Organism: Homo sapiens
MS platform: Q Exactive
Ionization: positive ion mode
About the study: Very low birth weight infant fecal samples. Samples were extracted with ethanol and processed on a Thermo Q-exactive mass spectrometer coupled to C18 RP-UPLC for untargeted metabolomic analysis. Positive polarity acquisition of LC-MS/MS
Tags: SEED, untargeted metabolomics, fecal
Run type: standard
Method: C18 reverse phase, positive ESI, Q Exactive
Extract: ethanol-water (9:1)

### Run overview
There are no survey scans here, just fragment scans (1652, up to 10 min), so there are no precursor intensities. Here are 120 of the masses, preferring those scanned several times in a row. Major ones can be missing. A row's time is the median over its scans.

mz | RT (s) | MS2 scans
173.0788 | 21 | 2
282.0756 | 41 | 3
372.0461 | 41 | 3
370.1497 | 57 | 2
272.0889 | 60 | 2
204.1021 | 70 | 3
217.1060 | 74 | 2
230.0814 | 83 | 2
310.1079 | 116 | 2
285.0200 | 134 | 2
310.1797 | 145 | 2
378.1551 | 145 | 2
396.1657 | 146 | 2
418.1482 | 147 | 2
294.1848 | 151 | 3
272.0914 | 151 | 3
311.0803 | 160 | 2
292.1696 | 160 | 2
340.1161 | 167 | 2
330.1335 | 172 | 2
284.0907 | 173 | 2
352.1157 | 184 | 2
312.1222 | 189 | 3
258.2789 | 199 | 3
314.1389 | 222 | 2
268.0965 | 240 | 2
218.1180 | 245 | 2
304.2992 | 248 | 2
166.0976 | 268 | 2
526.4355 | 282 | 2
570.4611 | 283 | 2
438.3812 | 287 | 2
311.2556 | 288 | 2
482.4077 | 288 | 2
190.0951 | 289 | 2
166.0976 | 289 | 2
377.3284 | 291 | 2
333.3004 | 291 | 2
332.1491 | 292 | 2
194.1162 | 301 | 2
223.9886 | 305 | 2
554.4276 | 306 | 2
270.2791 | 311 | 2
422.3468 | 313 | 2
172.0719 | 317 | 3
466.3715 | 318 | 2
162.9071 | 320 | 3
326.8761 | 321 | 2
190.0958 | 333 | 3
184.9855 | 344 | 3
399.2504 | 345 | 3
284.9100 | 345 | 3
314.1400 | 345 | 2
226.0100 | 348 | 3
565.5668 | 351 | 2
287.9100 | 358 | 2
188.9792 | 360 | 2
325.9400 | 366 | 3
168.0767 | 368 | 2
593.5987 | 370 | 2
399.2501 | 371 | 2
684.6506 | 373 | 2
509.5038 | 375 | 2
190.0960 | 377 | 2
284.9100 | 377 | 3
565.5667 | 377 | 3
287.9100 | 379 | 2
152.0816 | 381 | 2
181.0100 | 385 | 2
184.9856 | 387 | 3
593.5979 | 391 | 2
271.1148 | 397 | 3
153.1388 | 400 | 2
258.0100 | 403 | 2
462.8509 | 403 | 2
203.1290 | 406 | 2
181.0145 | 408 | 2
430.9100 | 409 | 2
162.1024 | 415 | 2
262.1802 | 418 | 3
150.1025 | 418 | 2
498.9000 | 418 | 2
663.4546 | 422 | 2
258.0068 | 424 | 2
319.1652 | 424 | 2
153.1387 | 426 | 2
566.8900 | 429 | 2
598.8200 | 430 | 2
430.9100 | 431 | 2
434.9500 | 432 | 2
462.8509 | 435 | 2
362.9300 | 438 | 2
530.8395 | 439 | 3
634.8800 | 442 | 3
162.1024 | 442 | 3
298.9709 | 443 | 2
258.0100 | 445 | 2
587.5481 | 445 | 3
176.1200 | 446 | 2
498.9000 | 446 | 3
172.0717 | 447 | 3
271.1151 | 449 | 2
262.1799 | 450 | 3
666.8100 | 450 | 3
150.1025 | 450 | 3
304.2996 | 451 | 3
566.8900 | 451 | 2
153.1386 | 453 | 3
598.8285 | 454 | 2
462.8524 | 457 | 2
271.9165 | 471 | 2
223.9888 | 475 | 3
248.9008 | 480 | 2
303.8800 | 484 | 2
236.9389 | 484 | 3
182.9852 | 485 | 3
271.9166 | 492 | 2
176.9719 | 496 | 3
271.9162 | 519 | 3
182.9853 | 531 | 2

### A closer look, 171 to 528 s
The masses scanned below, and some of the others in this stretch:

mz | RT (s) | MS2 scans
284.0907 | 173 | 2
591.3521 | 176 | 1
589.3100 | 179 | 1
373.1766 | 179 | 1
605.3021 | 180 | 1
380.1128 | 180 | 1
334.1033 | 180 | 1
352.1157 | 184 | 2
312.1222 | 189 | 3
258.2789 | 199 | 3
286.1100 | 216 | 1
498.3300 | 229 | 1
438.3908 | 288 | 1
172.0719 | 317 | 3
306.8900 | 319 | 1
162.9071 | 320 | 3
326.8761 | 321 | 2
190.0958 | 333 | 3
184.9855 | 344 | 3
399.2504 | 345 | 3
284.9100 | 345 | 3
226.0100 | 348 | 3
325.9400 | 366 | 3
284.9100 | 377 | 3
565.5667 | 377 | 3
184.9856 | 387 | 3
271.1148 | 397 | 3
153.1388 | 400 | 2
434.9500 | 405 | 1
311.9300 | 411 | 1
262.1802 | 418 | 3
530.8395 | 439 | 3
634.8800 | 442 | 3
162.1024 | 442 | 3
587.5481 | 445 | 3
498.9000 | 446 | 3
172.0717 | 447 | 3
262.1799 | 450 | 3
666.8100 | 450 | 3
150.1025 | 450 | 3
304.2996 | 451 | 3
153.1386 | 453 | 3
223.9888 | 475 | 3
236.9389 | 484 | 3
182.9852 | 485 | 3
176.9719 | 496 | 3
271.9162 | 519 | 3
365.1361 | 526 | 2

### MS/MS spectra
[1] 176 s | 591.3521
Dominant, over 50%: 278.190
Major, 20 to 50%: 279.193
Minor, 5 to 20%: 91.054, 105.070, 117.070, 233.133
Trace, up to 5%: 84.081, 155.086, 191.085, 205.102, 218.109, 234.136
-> Fragments with one fitting formula: 117.070 C9H9+, 105.070 C8H9+, 91.054 C7H7+.

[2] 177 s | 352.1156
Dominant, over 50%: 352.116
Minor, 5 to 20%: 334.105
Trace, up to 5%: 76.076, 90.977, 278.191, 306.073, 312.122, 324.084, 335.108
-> C18H19NNaO5+; most likely C18H19NO5 as [M+Na]+. No structure assigned. Confidence 0.74.
Peak assignments:
- m/z 76.076 C3H10NO+
- m/z 306.073 C16H13NNaO4+
- m/z 324.084 C16H15NNaO5+
- m/z 334.105 C18H17NNaO4+
- m/z 352.116 precursor

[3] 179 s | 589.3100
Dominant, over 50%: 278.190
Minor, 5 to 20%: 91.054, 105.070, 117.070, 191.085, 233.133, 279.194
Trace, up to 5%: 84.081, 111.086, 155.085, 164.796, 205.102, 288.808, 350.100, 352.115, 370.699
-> Fragments with one fitting formula: 117.070 C9H9+, 105.070 C8H9+, 91.054 C7H7+.

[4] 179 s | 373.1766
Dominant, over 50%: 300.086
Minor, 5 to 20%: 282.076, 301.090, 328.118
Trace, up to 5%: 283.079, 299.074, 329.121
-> Precursor loses C2H7N to 328.118. Formula candidates: C20H25N2O5+ 0.18.

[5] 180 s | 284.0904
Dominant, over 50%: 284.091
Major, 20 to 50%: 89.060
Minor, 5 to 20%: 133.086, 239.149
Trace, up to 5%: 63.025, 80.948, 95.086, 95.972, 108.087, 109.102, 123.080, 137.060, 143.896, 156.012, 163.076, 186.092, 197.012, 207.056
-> Fragments with one fitting formula: 109.102 C8H13+, 95.086 C7H11+, 89.060 C4H9O2+. Possible markers: 89.060 (polyethylene glycol unit).

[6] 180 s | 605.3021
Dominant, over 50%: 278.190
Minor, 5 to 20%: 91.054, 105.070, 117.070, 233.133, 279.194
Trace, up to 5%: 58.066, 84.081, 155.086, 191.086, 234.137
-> Fragments with one fitting formula: 117.070 C9H9+, 105.070 C8H9+, 91.054 C7H7+.

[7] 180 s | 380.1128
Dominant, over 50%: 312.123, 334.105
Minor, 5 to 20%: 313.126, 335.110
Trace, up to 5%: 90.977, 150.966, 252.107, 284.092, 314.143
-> Formula candidates: C19H17F3NO4+ 0.21.

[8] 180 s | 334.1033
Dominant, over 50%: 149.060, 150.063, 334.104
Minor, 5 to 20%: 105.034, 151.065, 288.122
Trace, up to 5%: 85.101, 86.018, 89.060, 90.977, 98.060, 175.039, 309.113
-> C18H17NNaO4+; most likely C18H17NO4 as [M+Na]+. No structure assigned. Another ion of the same compound would help confirm this. Confidence 0.87.
Peak assignments:
- m/z 105.034 C7H5O+
- m/z 149.060 C9H9O2+
- m/z 175.039 C10H7O3+
- m/z 334.104 precursor

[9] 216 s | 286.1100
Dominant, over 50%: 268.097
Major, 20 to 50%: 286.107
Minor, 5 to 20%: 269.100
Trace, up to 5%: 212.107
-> [M+H]+ of C16H15NO4, probably Coumarin 343, O=C(O)c1cc2cc3c4c(c2oc1=O)CCCN4CCC3. Confidence 0.82. Likely class: Coumarins and derivatives.
Ranked candidates for C16H15NO4 [M+H]+:
- 0.82 Coumarin 343, O=C(O)c1cc2cc3c4c(c2oc1=O)CCCN4CCC3
- 0.18 none of these
Peak assignments:
- m/z 268.097 C16H14NO3+
- m/z 286.107 precursor

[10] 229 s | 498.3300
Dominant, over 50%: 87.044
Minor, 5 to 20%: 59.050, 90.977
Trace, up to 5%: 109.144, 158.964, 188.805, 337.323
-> C23H48NO10+; most likely C23H44O10 as [M+NH4]+. No structure assigned. Confidence 0.74.
Ranked candidates for C23H44O10 [M+NH4]+:
- 0.06 CC(=O)OCCOCC(C)OCC(C)OCC(C)OCC(C)OCC(C)OCCOC(C)=O (in silico)
- 0.05 CC(COC(C)COC(C)COC(C)COC(C)COC(C)COC(C)COC=O)OC=O (in silico)
- 0.89 none of these
Peak assignments:
- m/z 59.050 C3H7O+
- m/z 87.044 C4H7O2+

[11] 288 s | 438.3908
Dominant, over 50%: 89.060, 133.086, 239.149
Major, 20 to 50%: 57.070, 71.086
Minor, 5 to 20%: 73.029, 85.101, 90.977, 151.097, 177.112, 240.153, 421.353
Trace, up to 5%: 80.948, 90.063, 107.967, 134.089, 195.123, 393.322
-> Tentative composition C27H52NO3+. This spectrum alone may not be enough to confirm it. Confidence 0.61.
Peak assignments:
- m/z 57.070 C4H9+
- m/z 71.086 C5H11+
- m/z 73.029 C3H5O2+
- m/z 85.101 C6H13+

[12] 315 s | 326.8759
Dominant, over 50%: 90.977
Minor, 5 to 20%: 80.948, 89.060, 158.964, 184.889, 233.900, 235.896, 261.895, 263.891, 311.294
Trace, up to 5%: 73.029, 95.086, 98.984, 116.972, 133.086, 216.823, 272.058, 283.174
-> Reads as inorganic or metal-containing ion. Confidence 0.80.

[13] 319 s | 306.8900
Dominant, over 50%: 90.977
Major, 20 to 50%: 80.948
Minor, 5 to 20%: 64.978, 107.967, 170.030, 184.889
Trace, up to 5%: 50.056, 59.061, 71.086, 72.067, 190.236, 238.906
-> Reads as inorganic or metal-containing ion. Confidence 0.80.

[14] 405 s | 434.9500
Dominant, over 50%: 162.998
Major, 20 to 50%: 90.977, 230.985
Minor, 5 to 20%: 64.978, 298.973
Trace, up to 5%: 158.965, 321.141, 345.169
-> Reads as inorganic or metal-containing ion. Confidence 0.80.

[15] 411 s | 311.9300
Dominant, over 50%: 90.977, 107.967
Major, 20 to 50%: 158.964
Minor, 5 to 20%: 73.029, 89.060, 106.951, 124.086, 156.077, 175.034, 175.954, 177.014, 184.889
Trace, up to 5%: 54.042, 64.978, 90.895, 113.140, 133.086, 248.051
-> Reads as inorganic or metal-containing ion. Confidence 0.80.

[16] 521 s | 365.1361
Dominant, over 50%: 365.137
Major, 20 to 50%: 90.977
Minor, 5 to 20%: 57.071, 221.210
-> Tentative composition C20H22NaO5+. A better scan would help confirm this.

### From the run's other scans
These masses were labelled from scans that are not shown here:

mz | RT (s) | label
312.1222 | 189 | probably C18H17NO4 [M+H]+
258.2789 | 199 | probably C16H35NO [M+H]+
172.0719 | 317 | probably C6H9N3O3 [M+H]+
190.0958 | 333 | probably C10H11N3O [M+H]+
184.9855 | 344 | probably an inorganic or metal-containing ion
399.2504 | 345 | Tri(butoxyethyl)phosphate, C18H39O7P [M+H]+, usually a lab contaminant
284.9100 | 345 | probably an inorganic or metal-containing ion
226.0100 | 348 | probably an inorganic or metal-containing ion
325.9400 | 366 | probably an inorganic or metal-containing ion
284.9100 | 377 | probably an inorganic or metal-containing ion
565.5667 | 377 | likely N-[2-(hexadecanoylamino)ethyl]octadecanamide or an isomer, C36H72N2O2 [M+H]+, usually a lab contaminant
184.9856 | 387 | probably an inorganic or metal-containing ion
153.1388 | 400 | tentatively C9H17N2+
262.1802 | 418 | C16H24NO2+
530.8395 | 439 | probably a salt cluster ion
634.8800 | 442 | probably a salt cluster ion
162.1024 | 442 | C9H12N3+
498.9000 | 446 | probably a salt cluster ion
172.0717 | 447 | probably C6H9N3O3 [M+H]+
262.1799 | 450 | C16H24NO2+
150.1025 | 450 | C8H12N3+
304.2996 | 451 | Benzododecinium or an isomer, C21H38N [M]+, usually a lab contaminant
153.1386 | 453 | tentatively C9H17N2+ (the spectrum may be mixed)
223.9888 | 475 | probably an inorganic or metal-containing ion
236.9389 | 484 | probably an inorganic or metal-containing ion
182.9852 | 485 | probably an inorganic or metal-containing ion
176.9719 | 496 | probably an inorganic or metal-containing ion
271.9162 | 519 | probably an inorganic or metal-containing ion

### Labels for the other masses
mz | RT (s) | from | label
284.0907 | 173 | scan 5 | no label
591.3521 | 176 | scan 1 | no label
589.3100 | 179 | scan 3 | no label
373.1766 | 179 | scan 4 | no label
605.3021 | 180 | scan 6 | no label
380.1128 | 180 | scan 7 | no label
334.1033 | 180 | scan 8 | probably C18H17NO4 [M+Na]+
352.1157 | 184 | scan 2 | probably C18H19NO5 [M+Na]+
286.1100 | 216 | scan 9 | likely Coumarin 343, C16H15NO4 [M+H]+, usually a lab contaminant
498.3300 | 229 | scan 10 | probably C23H44O10 [M+NH4]+
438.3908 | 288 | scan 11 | tentatively C27H52NO3+
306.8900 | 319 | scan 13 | probably an inorganic or metal-containing ion
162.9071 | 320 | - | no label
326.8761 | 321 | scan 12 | probably an inorganic or metal-containing ion
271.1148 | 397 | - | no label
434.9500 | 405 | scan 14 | probably an inorganic or metal-containing ion
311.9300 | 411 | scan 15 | probably an inorganic or metal-containing ion
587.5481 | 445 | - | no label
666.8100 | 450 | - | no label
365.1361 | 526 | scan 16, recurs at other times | tentatively C20H22NaO5+ (perhaps background, or a peak's tail)